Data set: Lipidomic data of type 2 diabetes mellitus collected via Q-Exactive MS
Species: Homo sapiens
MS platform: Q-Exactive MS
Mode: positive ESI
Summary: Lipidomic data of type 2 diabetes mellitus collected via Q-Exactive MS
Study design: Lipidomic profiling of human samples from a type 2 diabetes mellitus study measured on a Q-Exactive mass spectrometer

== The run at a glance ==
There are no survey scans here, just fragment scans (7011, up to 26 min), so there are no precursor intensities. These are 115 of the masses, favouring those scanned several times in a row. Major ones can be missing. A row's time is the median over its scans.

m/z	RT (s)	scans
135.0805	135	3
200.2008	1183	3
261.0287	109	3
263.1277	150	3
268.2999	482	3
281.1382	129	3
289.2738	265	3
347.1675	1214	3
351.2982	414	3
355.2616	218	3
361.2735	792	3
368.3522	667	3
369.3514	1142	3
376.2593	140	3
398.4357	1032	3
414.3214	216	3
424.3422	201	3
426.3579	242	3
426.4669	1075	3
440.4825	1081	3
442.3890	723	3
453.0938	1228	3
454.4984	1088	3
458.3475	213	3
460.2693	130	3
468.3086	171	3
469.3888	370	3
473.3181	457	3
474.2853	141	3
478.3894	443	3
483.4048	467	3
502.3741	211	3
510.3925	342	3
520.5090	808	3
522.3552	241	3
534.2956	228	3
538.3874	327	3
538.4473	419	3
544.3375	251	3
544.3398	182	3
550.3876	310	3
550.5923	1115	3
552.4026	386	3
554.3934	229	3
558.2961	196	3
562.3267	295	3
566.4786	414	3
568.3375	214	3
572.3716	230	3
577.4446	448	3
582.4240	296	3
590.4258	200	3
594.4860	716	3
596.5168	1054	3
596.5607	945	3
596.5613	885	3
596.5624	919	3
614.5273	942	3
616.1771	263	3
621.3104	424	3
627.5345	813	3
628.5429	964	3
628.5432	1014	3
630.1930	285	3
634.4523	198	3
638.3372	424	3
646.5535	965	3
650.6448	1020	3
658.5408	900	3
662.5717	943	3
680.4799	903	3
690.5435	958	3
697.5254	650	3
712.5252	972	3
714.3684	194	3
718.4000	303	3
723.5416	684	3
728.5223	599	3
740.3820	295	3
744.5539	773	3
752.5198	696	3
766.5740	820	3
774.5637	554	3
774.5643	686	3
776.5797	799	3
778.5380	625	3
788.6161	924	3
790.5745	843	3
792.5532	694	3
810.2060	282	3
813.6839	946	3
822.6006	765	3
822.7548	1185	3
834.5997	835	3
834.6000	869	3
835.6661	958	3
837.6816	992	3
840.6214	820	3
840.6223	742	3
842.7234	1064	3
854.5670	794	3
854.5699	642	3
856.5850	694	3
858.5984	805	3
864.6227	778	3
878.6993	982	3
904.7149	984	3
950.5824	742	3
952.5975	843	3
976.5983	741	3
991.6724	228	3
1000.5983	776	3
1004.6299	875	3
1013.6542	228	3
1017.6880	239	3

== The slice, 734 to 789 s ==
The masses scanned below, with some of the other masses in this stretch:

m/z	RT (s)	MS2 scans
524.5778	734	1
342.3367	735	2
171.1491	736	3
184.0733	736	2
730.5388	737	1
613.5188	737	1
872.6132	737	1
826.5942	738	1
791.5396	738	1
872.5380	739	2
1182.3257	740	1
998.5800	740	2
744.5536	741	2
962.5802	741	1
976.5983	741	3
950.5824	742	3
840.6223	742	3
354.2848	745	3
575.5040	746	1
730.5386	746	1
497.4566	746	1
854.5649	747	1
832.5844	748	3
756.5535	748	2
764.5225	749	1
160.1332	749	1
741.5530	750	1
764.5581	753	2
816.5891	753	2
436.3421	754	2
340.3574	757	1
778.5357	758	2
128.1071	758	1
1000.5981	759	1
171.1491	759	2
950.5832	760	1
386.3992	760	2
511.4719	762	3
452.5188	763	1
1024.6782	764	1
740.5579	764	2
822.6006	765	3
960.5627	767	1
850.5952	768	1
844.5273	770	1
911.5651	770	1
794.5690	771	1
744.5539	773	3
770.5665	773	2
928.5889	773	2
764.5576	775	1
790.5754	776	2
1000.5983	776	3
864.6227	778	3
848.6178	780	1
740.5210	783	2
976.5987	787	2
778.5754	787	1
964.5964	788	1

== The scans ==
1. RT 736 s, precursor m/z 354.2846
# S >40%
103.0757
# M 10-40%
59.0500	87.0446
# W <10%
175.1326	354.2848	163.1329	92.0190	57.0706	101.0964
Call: C17H40NO6+; most likely C17H36O6 as [M+NH4]+. No structure assigned. Class: Organooxygen compounds.
Peaks: 59.0500: C3H7O+; 87.0446: C4H7O2+; 103.0757: C5H11O2+; 175.1326: C9H19O3+; 354.2848: C17H40NO6+ precursor
Ranked candidates for C17H36O6 [M+NH4]+: CCCCOCCOCCOCOCCOCCOCCCC: 0.42; not listed: 0.58

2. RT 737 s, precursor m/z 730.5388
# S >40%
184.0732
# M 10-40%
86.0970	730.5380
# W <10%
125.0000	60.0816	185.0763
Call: [M+H]+ of PC 32:2, C40H76NO8P (rule-based lipid annotation). Sum composition; the individual chains are not resolved.
Peaks: 86.0970: C5H12N+; 125.0000: C2H6O4P+; 184.0732: C5H15NO4P+; 730.5380: C40H77NO8P+ precursor

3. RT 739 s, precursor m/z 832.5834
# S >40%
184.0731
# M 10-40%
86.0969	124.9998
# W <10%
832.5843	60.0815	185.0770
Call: Fragments are those of a phosphatidylcholine. Mass fits PC 40:7, C48H82NO8P, as [M+H]+.
Peaks: 86.0969: C5H12N+; 124.9998: C2H6O4P+; 184.0731: C5H15NO4P+; 832.5843: C48H83NO8P+ precursor

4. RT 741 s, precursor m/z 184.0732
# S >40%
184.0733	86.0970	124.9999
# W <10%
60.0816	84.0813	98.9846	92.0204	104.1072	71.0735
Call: Ion formula C5H15NO4P+; adduct and structure open. May be an in-source fragment.
Peaks: 60.0816: C3H10N+; 84.0813: C5H10N+; 86.0970: C5H12N+ loss of H3PO4; 98.9846: H4O4P+ loss of C5H11N; 124.9999: C2H6O4P+ loss of C3H9N; 184.0733: C5H15NO4P+ precursor

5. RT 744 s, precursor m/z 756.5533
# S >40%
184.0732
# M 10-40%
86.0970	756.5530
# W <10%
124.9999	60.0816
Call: Fragments are those of a phosphatidylcholine. Mass fits PC 34:3, C42H78NO8P, as [M+H]+.
Peaks: 86.0970: C5H12N+; 124.9999: C2H6O4P+; 184.0732: C5H15NO4P+; 756.5530: C42H79NO8P+ precursor

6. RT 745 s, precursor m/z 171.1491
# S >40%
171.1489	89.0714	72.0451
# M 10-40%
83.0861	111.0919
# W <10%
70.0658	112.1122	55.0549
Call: C9H19N2O+; most likely C9H18N2O as [M+H]+. No structure assigned.
Peaks: 55.0549: C4H7+; 70.0658: C4H8N+; 72.0451: C3H6NO+ loss of C6H13N; 83.0861: C6H11+ loss of C3H8N2O; 89.0714: C3H9N2O+ loss of C6H10; 111.0919: C6H11N2+ loss of C3H8O; 112.1122: C7H14N+ loss of C2H5NO; 171.1489: C9H19N2O+ precursor
Ranked candidates for C9H18N2O [M+H]+: 3-Cyclohexyl-1,1-dimethylurea, CN(C)C(=O)NC1CCCCC1: 0.28; not listed: 0.72

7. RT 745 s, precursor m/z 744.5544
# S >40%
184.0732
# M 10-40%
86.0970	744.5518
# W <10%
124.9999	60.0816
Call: Ion formula C41H79NO8P+; adduct and structure open. Class: Glycerophospholipids.
Peaks: 86.0970: C5H12N+; 124.9999: C2H6O4P+; 184.0732: C5H15NO4P+; 744.5518: C41H79NO8P+ precursor

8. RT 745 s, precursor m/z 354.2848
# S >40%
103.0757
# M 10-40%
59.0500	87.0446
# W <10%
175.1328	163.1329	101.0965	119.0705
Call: C17H40NO6+; most likely C17H36O6 as [M+NH4]+. No structure assigned. Class: Organooxygen compounds.
Peaks: 59.0500: C3H7O+; 87.0446: C4H7O2+; 103.0757: C5H11O2+; 175.1328: C9H19O3+
Ranked candidates for C17H36O6 [M+NH4]+: CCCCOCCOCCOCOCCOCCOCCCC: 0.42; not listed: 0.58

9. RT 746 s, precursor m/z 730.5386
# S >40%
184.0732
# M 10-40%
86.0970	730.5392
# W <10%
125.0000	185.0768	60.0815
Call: Fragments are those of a phosphatidylcholine. Mass fits PC 32:2, C40H76NO8P, as [M+H]+.
Peaks: 86.0970: C5H12N+; 125.0000: C2H6O4P+; 184.0732: C5H15NO4P+; 730.5392: C40H77NO8P+ precursor

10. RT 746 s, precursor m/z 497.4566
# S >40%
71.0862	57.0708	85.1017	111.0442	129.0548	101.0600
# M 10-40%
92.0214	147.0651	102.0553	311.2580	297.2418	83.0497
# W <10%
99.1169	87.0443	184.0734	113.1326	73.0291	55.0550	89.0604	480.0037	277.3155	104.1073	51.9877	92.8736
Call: Ion formula C31H61O4+; adduct and structure open. Class: Fatty Acyls.
Peaks: 55.0550: C4H7+; 57.0708: C4H9+; 71.0862: C5H11+; 73.0291: C3H5O2+; 83.0497: C5H7O+; 85.1017: C6H13+; 87.0443: C4H7O2+; 99.1169: C7H15+; 101.0600: C5H9O2+; 111.0442: C6H7O2+; 113.1326: C8H17+; 129.0548: C6H9O3+; 147.0651: C6H11O4+

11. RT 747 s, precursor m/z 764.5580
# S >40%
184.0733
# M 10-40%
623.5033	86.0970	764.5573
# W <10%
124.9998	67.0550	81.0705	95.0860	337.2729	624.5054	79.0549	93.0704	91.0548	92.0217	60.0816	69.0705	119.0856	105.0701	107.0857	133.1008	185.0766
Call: Level 3: PC O-36:6 | C44H78NO7P | [M+H]+.
Peaks: 67.0550: C5H7+; 79.0549: C6H7+; 81.0705: C6H9+; 86.0970: C5H12N+; 93.0704: C7H9+; 95.0860: C7H11+; 124.9998: C2H6O4P+; 184.0733: C5H15NO4P+; 623.5033: C34H72O7P+; 764.5573: C44H79NO7P+ precursor

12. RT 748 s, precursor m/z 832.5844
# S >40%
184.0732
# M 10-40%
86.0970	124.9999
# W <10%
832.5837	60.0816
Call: Level 3: PC 40:7 | C48H82NO8P | [M+H]+.
Peaks: 86.0970: C5H12N+; 124.9999: C2H6O4P+; 184.0732: C5H15NO4P+; 832.5837: C48H83NO8P+ precursor

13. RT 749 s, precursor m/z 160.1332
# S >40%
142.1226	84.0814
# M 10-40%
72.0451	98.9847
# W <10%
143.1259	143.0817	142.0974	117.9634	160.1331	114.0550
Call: Ion formula C8H18NO2+; adduct and structure open.
Peaks: 72.0451: C3H6NO+ loss of C5H12O; 84.0814: C5H10N+ loss of C3H8O2; 142.1226: C8H16NO+ loss of H2O; 160.1331: C8H18NO2+ precursor

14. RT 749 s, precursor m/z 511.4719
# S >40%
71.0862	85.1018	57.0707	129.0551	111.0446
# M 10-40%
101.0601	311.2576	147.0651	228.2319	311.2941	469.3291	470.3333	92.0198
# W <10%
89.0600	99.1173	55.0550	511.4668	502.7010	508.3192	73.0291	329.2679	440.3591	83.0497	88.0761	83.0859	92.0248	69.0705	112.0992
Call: Ion formula C32H63O4+; adduct and structure open. Class: Fatty Acyls.
Peaks: 55.0550: C4H7+; 57.0707: C4H9+; 71.0862: C5H11+; 85.1018: C6H13+; 99.1173: C7H15+; 101.0601: C5H9O2+; 111.0446: C6H7O2+; 129.0551: C6H9O3+; 147.0651: C6H11O4+

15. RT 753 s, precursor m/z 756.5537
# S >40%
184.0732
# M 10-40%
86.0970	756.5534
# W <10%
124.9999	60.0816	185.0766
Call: phosphatidylcholine; PC 34:3; C42H78NO8P; [M+H]+.
Peaks: 86.0970: C5H12N+; 124.9999: C2H6O4P+; 184.0732: C5H15NO4P+; 756.5534: C42H79NO8P+ precursor

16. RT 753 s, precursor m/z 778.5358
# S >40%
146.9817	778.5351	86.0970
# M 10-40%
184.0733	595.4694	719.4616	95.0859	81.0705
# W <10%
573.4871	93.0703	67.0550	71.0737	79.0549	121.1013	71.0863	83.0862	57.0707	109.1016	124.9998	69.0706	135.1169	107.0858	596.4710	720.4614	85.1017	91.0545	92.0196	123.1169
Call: C42H78NNaO8P+; most likely C42H78NO8P as [M+Na]+. No structure assigned. Class: Glycerophospholipids.
Peaks: 57.0707: C4H9+; 67.0550: C5H7+; 71.0863: C5H11+; 79.0549: C6H7+; 81.0705: C6H9+; 83.0862: C6H11+; 86.0970: C5H12N+; 93.0703: C7H9+; 95.0859: C7H11+; 109.1016: C8H13+; 121.1013: C9H13+; 146.9817: C2H5NaO4P+; 573.4871: C35H66NaO4+; 778.5351: C42H78NNaO8P+ precursor

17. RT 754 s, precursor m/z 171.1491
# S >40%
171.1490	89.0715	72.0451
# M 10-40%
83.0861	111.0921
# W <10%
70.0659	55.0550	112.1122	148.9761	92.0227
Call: C9H19N2O+; most likely C9H18N2O as [M+H]+. No structure assigned.
Peaks: 55.0550: C4H7+; 70.0659: C4H8N+; 72.0451: C3H6NO+ loss of C6H13N; 83.0861: C6H11+ loss of C3H8N2O; 89.0715: C3H9N2O+ loss of C6H10; 111.0921: C6H11N2+ loss of C3H8O; 112.1122: C7H14N+ loss of C2H5NO; 171.1490: C9H19N2O+ precursor
Ranked candidates for C9H18N2O [M+H]+: 3-Cyclohexyl-1,1-dimethylurea, CN(C)C(=O)NC1CCCCC1: 0.28; not listed: 0.72

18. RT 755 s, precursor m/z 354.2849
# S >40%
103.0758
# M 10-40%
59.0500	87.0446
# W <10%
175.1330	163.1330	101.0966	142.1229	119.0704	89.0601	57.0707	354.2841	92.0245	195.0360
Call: C17H40NO6+; most likely C17H36O6 as [M+NH4]+. No structure assigned. Class: Organooxygen compounds.
Peaks: 59.0500: C3H7O+; 87.0446: C4H7O2+; 103.0758: C5H11O2+; 163.1330: C8H19O3+; 175.1330: C9H19O3+; 354.2841: C17H40NO6+ precursor
Ranked candidates for C17H36O6 [M+NH4]+: CCCCOCCOCCOCOCCOCCOCCCC: 0.42; not listed: 0.58

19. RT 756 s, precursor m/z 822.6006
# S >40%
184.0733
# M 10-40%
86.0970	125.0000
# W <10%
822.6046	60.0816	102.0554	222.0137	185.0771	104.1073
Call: Ion formula C47H85NO8P+; adduct and structure open.
Peaks: 60.0816: C3H10N+; 86.0970: C5H12N+; 125.0000: C2H6O4P+; 184.0733: C5H15NO4P+; 822.6046: C47H85NO8P+ precursor

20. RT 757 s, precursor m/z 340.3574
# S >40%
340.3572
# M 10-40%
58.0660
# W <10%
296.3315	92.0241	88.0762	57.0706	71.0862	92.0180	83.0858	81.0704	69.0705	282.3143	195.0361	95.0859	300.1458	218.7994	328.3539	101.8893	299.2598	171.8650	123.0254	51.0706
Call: Ion formula C22H46NO+; adduct and structure open.
Peaks: 57.0706: C4H9+; 58.0660: C3H8N+; 69.0705: C5H9+; 71.0862: C5H11+; 81.0704: C6H9+; 83.0858: C6H11+; 88.0762: C4H10NO+; 95.0859: C7H11+; 296.3315: C20H42N+ loss of C2H4O; 340.3572: C22H46NO+ precursor

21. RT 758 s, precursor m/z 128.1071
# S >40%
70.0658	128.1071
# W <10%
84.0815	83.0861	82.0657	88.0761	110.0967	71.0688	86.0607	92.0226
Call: Ion formula C7H14NO+; adduct and structure open.
Peaks: 70.0658: C4H8N+ loss of C3H6O; 83.0861: C6H11+ loss of CH3NO; 84.0815: C5H10N+ loss of C2H4O; 128.1071: C7H14NO+ precursor

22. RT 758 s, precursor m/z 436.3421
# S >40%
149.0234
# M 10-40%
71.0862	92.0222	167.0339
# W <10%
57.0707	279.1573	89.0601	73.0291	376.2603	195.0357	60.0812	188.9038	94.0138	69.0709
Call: C26H46NO4+; most likely C26H42O4 as [M+NH4]+. No structure assigned. Class: Benzene and substituted derivatives.
Peaks: 57.0707: C4H9+; 71.0862: C5H11+; 73.0291: C3H5O2+; 149.0234: C8H5O3+; 167.0339: C8H7O4+
Ranked candidates for C26H42O4 [M+NH4]+: Dinonyl phthalate, CCCCCCCCCOC(=O)c1ccccc1C(=O)OCCCCCCCCC: 0.11; Octyl decyl phthalate, CCCCCCCCCCOC(=O)c1ccccc1C(=O)OCCCCCCCC: 0.05; 1-O-heptyl 2-O-undecyl benzene-1,2-dicarboxylate, CCCCCCCCCCCOC(=O)c1ccccc1C(=O)OCCCCCCC: 0.04; bis(2-ethylheptyl) benzene-1,2-dicarboxylate, CCCCCC(CC)COC(=O)c1ccccc1C(=O)OCC(CC)CCCCC: 0.03; not listed: 0.77

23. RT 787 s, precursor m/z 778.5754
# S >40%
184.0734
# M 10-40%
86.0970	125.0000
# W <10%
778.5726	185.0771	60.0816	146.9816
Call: Best ion formula, uncertain: C45H81NO7P+.
Peaks: 86.0970: C5H12N+; 125.0000: C2H6O4P+; 184.0734: C5H15NO4P+; 778.5726: C45H81NO7P+ precursor

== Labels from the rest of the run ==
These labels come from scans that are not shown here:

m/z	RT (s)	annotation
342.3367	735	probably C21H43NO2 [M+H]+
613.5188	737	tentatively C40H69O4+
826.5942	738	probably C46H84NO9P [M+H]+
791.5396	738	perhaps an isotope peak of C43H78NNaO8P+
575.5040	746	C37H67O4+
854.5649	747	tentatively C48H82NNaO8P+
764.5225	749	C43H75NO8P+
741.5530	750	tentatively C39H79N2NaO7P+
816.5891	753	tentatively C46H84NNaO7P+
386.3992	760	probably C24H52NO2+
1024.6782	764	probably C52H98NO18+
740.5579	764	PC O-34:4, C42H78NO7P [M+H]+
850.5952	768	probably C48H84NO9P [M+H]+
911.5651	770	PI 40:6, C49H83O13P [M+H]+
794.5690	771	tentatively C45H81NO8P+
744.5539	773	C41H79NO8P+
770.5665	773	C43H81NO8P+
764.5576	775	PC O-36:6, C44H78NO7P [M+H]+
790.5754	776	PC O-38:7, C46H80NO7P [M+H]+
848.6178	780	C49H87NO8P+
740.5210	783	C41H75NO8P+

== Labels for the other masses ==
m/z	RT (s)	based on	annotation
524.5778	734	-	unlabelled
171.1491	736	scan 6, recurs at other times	probably C9H18N2O [M+H]+ (perhaps background, or a peak's tail)
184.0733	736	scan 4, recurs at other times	C5H15NO4P+ (perhaps background, or a peak's tail)
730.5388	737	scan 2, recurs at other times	PC 32:2, C40H76NO8P [M+H]+ (perhaps background, or a peak's tail)
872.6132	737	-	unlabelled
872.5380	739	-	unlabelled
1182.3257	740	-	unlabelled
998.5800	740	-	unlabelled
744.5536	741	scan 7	C41H79NO8P+
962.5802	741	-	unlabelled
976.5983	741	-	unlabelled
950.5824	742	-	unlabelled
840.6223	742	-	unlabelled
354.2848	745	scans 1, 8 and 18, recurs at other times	probably C17H36O6 [M+NH4]+ (perhaps background, or a peak's tail)
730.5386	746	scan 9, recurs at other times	PC 32:2, C40H76NO8P [M+H]+ (perhaps background, or a peak's tail)
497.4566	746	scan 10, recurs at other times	C31H61O4+ (perhaps background, or a peak's tail)
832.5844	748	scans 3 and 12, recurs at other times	PC 40:7, C48H82NO8P [M+H]+ (perhaps background, or a peak's tail)
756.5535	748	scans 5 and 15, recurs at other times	PC 34:3, C42H78NO8P [M+H]+ (perhaps background, or a peak's tail)
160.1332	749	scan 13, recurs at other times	C8H18NO2+ (perhaps background, or a peak's tail)
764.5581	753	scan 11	PC O-36:6, C44H78NO7P [M+H]+
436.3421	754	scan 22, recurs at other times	probably C26H42O4 [M+NH4]+ (perhaps background, or a peak's tail)
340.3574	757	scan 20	C22H46NO+
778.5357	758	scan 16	probably C42H78NO8P [M+Na]+
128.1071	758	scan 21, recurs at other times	C7H14NO+ (perhaps background, or a peak's tail)
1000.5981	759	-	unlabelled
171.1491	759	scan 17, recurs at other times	probably C9H18N2O [M+H]+ (perhaps background, or a peak's tail)
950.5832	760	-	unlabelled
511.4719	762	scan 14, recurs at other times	C32H63O4+ (perhaps background, or a peak's tail)
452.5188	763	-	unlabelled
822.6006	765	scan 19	C47H85NO8P+
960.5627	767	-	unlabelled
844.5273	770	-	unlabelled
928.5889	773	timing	probably [M+NH4]+ of the molecule that gives 911.5651 (PI 40:6)
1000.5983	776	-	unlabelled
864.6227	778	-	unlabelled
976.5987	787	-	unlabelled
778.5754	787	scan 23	tentatively C45H81NO7P+
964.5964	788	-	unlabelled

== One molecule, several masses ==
- At 770 s, 2 masses probably come from one molecule, PI 40:6 (C49H83O13P): 911.5651 [M+H]+ and 928.5889 [M+NH4]+.